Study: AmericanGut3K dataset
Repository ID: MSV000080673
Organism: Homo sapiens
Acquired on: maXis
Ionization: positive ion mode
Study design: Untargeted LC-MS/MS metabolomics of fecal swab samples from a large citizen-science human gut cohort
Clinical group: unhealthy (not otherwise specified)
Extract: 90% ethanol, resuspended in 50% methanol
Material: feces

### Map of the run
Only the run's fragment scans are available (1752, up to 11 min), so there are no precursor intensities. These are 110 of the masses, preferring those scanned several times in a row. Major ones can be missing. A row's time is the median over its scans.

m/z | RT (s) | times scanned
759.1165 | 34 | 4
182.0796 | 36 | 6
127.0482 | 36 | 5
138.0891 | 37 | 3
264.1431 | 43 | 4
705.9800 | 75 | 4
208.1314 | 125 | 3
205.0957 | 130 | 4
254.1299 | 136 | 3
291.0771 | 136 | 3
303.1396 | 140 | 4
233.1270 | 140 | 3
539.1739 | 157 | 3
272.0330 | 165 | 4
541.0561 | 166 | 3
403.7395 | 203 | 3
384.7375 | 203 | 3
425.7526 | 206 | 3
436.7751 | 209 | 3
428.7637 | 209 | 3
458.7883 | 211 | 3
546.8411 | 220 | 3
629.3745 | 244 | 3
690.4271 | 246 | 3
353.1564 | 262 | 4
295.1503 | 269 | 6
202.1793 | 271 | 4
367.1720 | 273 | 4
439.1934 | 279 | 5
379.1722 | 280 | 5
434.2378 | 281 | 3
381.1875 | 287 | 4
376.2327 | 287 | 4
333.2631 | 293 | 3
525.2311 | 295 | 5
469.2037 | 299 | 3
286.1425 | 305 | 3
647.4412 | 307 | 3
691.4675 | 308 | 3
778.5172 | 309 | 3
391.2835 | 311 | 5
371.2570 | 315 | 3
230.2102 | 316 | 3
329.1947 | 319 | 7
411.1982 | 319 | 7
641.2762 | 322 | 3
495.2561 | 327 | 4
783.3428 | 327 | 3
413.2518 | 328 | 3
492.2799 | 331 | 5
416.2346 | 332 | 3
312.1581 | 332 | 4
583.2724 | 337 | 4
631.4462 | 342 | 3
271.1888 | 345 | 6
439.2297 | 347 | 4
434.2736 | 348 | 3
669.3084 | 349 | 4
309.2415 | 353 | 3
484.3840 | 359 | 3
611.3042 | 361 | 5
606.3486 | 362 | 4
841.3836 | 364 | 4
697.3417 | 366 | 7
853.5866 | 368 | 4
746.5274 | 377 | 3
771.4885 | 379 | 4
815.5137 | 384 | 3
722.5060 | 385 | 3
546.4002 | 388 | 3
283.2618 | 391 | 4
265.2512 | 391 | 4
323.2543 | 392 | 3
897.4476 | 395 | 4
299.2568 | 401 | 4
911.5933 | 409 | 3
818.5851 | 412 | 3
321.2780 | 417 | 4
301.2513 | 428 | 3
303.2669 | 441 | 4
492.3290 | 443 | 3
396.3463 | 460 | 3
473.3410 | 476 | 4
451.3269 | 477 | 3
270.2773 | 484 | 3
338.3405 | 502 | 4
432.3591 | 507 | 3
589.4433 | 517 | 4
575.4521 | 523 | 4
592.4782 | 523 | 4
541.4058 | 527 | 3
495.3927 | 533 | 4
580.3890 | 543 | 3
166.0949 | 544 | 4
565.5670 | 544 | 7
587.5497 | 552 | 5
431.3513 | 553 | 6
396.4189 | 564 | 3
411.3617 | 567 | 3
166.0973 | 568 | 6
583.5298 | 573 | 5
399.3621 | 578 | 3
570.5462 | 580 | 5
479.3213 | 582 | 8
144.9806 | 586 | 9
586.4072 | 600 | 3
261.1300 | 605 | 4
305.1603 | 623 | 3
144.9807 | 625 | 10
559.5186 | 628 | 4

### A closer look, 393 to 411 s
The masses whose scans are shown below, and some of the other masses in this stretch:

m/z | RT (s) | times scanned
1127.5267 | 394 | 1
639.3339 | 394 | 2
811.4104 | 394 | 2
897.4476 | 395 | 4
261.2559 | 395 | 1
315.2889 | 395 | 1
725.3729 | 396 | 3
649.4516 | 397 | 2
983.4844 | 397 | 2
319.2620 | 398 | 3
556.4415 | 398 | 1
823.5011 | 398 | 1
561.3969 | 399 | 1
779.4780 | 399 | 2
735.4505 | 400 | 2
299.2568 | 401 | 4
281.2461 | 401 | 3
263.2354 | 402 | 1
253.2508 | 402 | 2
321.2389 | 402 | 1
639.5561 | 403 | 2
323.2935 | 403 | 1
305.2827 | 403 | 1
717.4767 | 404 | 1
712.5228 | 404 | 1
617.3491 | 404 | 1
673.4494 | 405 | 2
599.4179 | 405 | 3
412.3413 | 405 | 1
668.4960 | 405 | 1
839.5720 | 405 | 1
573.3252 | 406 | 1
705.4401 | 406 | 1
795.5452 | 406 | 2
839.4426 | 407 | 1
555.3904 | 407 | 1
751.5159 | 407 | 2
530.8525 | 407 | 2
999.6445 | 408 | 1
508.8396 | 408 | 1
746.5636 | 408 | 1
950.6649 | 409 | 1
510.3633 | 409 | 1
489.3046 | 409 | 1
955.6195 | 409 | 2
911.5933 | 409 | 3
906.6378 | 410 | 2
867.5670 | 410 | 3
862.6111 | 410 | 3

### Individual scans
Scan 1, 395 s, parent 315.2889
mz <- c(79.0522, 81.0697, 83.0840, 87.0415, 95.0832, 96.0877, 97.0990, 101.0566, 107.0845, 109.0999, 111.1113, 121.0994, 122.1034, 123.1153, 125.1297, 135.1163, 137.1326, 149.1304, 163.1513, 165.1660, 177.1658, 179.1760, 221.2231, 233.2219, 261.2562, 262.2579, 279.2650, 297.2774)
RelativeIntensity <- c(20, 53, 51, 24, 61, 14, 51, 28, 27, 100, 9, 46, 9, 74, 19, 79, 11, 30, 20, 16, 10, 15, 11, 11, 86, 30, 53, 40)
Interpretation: Likely formula C19H38O3 ([M+H]+, ion C19H39O3+). Confidence 0.90.
Assigned peaks:
  297.2774 C19H37O2+ loss of H2O
  279.2650 C19H35O+ loss of 2 H2O
  261.2562 C19H33+ loss of 3 H2O
  221.2231 C16H29+
  149.1304 C11H17+
  135.1163 C10H15+
  123.1153 C9H15+
  121.0994 C9H13+
  109.0999 C8H13+
  107.0845 C8H11+
  83.0840 C6H11+
  81.0697 C6H9+

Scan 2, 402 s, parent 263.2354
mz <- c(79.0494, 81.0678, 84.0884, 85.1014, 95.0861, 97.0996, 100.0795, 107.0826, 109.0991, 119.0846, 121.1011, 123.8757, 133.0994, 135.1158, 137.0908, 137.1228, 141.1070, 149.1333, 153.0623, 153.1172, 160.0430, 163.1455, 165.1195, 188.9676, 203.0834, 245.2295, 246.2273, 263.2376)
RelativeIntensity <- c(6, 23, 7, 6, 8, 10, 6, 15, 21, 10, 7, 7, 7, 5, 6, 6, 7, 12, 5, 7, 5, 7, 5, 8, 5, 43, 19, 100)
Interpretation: Low-mass fragments fit 135.1158 C10H15+, 133.0994 C10H13+, 119.0846 C9H11+, 97.0996 C7H13+.

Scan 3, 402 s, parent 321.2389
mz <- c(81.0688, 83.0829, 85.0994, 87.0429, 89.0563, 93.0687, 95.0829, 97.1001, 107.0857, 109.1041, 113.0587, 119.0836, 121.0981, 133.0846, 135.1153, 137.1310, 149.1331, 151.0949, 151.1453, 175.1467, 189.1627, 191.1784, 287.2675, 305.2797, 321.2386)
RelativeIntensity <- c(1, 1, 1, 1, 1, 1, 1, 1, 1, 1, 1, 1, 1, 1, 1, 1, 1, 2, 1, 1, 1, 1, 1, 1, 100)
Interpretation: Tentative composition C18H34NaO3+. A better scan would help confirm this. Confidence 0.75.
Assigned peaks:
  321.2386 C18H34NaO3+ (precursor)
  191.1784 C14H23+
  175.1467 C13H19+
  137.1310 C10H17+ loss of C8H17NaO3
  135.1153 C10H15+
  119.0836 C9H11+
  113.0587 C6H9O2+
  97.1001 C7H13+
  93.0687 C7H9+
  87.0429 C4H7O2+
  85.0994 C6H13+
  81.0688 C6H9+

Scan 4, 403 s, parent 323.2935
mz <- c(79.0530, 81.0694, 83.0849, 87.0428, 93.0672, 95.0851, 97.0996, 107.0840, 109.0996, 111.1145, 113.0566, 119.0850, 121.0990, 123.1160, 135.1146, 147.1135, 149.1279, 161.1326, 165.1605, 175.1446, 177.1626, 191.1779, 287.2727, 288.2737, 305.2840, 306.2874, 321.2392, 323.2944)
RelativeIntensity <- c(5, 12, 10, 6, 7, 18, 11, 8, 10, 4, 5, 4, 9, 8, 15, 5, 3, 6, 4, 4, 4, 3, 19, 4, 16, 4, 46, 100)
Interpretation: Low-mass fragments fit 135.1146 C10H15+, 123.1160 C9H15+, 119.0850 C9H11+, 109.0996 C8H13+, 107.0840 C8H11+, 97.0996 C7H13+, 95.0851 C7H11+, 87.0428 C4H7O2+, 83.0849 C6H11+, 81.0694 C6H9+, 79.0530 C6H7+.

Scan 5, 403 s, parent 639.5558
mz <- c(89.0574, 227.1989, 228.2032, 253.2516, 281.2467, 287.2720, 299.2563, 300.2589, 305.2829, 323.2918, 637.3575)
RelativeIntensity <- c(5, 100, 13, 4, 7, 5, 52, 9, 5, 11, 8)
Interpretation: Tentative composition C39H75O6+.
Assigned peaks:
  323.2918 C21H39O2+
  299.2563 C18H35O3+
  287.2720 C21H35+
  227.1989 C14H27O2+

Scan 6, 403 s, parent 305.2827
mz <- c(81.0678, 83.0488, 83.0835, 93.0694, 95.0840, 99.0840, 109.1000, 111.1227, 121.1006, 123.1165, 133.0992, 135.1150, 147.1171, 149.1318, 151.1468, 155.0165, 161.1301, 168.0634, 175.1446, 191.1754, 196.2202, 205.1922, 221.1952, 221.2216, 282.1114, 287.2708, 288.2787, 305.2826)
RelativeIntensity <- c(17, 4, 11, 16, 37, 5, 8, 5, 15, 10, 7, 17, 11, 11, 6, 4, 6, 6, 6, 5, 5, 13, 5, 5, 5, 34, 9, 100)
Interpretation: A weak lead: FA 21:2, C21H38O2, [M+H-H2O]+. Confidence 0.68.
Assigned peaks:
  305.2826 C21H37O+ (precursor)
  288.2787 C21H36+•
  287.2708 C21H35+ loss of H2O
  205.1922 C15H25+ loss of C6H12O
  161.1301 C12H17+ loss of C9H20O
  151.1468 C11H19+ loss of C10H18O
  149.1318 C11H17+ loss of C10H20O
  135.1150 C10H15+ loss of C11H22O
  133.0992 C10H13+ loss of C11H24O
  123.1165 C9H15+ loss of C12H22O
  121.1006 C9H13+ loss of C12H24O
  109.1000 C8H13+ loss of C13H24O
  95.0840 C7H11+
  93.0694 C7H9+
  83.0488 C5H7O+

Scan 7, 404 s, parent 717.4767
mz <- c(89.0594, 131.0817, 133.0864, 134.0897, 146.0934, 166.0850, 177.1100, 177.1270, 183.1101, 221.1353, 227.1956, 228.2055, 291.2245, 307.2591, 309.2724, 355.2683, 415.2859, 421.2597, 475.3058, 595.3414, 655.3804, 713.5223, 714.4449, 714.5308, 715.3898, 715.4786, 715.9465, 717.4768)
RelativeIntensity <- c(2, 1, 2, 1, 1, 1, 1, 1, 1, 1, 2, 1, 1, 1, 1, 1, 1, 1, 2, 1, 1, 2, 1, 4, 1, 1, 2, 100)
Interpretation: Low-mass fragments fit 89.0594 C4H9O2+.

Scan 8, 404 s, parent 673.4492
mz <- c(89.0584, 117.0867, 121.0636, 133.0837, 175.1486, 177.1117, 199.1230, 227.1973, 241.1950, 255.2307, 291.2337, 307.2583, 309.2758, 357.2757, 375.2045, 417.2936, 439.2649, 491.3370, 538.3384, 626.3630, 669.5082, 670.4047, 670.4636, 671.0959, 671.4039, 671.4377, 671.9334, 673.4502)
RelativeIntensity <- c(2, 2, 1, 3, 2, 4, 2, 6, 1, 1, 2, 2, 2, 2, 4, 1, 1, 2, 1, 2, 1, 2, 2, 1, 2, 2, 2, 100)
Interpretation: Low-mass fragments fit 89.0584 C4H9O2+.

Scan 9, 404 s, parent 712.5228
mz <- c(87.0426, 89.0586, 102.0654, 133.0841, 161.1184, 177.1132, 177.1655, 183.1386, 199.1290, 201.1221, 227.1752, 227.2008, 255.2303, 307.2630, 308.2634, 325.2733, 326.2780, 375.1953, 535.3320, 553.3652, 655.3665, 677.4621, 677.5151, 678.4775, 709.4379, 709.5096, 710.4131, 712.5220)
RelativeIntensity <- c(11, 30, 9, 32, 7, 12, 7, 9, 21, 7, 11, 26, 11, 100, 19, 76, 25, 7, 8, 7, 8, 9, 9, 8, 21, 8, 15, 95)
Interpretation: Low-mass fragments fit 89.0586 C4H9O2+, 87.0426 C4H7O2+.

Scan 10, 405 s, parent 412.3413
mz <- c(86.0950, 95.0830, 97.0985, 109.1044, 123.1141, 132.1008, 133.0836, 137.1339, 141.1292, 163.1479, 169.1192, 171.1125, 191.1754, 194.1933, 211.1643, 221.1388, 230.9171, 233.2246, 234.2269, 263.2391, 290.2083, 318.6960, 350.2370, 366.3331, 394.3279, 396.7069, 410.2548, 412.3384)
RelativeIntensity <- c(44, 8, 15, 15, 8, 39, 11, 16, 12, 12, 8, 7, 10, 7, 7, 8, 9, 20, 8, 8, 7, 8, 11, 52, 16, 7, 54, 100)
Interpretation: The ion is C24H46NO4+.

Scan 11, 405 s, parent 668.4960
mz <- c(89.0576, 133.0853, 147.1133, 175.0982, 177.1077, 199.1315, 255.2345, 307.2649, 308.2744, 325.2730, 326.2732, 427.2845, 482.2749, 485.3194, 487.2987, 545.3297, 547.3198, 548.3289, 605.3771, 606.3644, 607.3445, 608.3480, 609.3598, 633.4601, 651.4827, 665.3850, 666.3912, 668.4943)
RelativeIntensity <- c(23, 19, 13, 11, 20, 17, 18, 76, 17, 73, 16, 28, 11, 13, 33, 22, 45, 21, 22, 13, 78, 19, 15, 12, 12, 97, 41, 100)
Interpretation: Tentative composition C34H70NO11+. This spectrum alone may not be enough to confirm it.

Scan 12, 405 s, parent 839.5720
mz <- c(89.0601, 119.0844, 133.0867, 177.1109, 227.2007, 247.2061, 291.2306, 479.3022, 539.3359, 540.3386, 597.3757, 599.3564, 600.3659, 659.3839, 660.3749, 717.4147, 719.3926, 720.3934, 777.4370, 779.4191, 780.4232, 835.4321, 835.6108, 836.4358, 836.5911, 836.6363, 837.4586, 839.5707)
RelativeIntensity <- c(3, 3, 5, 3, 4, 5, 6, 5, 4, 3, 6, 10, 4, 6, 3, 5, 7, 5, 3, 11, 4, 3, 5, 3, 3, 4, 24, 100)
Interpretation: Low-mass fragments fit 119.0844 C9H11+.

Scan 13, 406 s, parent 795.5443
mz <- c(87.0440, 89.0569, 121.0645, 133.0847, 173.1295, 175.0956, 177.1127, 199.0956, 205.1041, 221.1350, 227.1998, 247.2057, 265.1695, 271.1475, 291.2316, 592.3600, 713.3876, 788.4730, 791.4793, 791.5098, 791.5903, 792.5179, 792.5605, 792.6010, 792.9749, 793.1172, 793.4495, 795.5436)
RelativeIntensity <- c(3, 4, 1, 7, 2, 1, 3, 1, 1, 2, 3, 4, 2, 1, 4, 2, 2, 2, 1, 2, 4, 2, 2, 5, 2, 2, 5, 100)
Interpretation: Low-mass fragments fit 121.0645 C8H9O+, 87.0440 C4H7O2+.

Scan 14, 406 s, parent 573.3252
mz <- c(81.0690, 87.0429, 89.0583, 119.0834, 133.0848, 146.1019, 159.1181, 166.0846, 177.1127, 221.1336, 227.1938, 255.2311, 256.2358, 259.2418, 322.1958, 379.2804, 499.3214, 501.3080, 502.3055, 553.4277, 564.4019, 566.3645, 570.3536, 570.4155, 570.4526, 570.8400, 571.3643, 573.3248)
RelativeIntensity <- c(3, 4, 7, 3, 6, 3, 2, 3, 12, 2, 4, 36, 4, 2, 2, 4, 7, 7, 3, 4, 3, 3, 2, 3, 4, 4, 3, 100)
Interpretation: Mass differences fit C2H2O3 to 499.3214. Low-mass fragments fit 89.0583 C4H9O2+, 87.0429 C4H7O2+, 81.0690 C6H9+.

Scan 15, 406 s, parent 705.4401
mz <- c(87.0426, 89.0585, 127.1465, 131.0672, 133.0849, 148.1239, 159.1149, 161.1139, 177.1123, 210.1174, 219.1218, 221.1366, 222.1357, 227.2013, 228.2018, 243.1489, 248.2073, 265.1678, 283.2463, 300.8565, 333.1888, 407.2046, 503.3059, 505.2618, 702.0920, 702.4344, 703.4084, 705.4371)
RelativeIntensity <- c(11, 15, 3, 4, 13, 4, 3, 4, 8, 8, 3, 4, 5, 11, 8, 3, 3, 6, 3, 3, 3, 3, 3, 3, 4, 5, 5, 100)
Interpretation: The ion is C34H66NaO13+. A better scan would help confirm this.

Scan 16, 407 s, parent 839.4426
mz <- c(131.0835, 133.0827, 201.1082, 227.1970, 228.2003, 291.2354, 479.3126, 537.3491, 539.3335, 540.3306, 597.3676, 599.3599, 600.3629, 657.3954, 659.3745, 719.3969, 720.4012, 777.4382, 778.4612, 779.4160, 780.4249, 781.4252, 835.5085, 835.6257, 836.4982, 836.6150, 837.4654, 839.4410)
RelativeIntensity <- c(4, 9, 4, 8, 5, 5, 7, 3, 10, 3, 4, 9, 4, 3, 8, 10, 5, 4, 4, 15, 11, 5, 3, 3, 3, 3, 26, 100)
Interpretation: Mass differences fit C2H4O2 to 779.4160, C6H12O6 to 659.3745. Low-mass fragments fit 131.0835 C10H11+.

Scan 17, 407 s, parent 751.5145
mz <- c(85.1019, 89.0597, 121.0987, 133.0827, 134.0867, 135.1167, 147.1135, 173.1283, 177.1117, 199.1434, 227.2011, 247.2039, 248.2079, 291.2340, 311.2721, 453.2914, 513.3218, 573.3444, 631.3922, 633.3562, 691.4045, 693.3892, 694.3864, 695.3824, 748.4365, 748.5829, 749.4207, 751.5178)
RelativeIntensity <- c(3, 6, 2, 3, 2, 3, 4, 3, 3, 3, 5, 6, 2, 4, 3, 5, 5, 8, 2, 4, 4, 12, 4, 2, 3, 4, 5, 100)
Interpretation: Low-mass fragments fit 89.0597 C4H9O2+.

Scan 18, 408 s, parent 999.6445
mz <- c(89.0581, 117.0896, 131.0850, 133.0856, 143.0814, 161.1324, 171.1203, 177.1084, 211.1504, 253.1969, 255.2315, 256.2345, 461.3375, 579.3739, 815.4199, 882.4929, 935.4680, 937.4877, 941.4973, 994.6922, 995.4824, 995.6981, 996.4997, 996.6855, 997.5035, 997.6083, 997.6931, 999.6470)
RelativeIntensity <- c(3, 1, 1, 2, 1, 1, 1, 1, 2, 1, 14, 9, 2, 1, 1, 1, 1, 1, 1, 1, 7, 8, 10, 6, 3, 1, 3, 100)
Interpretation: Low-mass fragments fit 131.0850 C10H11+, 89.0581 C4H9O2+.

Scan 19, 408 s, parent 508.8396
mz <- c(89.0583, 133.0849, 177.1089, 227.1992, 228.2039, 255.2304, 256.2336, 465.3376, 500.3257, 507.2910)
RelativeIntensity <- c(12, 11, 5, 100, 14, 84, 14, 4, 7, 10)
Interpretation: Low-mass fragments fit 89.0583 C4H9O2+.

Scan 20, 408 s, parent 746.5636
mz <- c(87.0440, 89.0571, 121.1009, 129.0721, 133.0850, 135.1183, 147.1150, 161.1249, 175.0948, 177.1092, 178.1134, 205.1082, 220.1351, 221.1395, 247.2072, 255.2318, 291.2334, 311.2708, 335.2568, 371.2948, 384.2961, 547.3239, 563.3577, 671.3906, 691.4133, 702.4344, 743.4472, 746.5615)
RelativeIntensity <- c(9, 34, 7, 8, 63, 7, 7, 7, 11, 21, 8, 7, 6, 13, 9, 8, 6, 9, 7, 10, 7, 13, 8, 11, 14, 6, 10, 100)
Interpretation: Low-mass fragments fit 147.1150 C11H15+, 121.1009 C9H13+, 87.0440 C4H7O2+.

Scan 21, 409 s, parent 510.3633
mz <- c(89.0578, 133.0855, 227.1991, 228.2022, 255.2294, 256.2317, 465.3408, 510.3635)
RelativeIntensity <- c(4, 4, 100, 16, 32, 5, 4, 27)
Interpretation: Tentative composition C25H52NO9+. Confidence 0.66.
Chance of each structure for C25H48O9 [M+NH4]+:
  CCCCCCCCCCCC(=O)OCCOCCOCCOCCOCCOCC(=O)OC: 0.42
  CCCCCCCCCCCC(=O)OCCOCCOCCOCCOCCOCCC(=O)O: 0.12
  something else: 0.46
Assigned peaks:
  510.3635 C25H52NO9+ (precursor)
  255.2294 C16H31O2+
  227.1991 C14H27O2+
  89.0578 C4H9O2+

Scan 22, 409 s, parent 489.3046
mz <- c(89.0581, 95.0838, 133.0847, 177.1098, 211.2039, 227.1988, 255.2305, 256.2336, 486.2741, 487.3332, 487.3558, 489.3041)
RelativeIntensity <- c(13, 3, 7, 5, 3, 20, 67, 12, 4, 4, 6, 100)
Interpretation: Tentative composition C25H45O9+. This spectrum alone may not be enough to confirm it. Confidence 0.64.
Assigned peaks:
  489.3041 C25H45O9+ (precursor)
  255.2305 C16H31O2+
  227.1988 C14H27O2+
  211.2039 C14H27O+
  95.0838 C7H11+
  89.0581 C4H9O2+

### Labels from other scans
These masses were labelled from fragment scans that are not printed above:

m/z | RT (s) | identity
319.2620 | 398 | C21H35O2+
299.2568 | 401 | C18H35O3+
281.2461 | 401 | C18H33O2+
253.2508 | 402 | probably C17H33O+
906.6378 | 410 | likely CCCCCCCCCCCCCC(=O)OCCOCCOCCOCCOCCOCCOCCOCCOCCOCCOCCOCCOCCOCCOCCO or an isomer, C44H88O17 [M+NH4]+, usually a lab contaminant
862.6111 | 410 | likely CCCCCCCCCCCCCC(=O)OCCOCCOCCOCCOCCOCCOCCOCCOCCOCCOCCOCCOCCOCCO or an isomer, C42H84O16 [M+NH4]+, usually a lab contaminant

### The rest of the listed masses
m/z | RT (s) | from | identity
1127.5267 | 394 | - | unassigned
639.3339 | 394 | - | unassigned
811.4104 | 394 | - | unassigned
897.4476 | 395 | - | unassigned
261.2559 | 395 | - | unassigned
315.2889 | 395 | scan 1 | probably C19H38O3 [M+H]+
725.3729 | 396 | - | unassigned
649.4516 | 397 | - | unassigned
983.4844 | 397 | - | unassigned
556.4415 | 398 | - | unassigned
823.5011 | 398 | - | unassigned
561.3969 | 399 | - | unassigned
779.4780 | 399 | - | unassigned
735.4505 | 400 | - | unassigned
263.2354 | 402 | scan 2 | unassigned
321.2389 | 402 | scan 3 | tentatively C18H34NaO3+
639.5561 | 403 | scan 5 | tentatively C39H75O6+
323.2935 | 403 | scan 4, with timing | probably [M+H]+ of the molecule that gives 305.2827 (tentatively FA 21:2)
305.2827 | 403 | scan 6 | tentatively FA 21:2, C21H38O2 [M+H-H2O]+
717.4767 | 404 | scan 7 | unassigned
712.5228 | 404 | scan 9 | unassigned
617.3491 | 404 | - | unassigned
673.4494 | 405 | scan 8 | unassigned
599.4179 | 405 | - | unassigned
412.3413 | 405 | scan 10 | probably C24H46NO4+
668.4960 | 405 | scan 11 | tentatively C34H70NO11+
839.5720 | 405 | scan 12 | unassigned
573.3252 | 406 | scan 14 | unassigned
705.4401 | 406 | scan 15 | probably C34H66NaO13+
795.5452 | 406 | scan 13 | unassigned
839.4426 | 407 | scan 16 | unassigned
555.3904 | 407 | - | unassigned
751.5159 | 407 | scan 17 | unassigned
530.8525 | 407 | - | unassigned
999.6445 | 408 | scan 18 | unassigned
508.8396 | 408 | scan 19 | unassigned
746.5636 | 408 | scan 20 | unassigned
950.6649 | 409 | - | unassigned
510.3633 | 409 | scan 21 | tentatively C25H52NO9+
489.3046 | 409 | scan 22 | tentatively C25H45O9+
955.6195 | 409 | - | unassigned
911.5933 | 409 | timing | probably [M+Na]+ of the molecule that gives 906.6378 (C44H88O17), usually a lab contaminant
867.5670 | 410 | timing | probably [M+Na]+ of the molecule that gives 862.6111 (C42H84O16), usually a lab contaminant

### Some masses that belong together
- At 403 s, 2 masses probably come from one molecule, tentatively FA 21:2 (C21H38O2): 305.2827 [M+H-H2O]+ and 323.2935 [M+H]+.
- At 410 s, 2 masses probably come from one molecule, likely CCCCCCCCCCCCCC(=O)OCCOCCOCCOCCOCCOCCOCCOCCOCCOCCOCCOCCOCCOCCOCCO or an isomer (C44H88O17), usually a lab contaminant: 906.6378 [M+NH4]+ and 911.5933 [M+Na]+.
- At 410 s, 2 masses probably come from one molecule, likely CCCCCCCCCCCCCC(=O)OCCOCCOCCOCCOCCOCCOCCOCCOCCOCCOCCOCCOCCOCCO or an isomer (C42H84O16), usually a lab contaminant: 862.6111 [M+NH4]+ and 867.5670 [M+Na]+.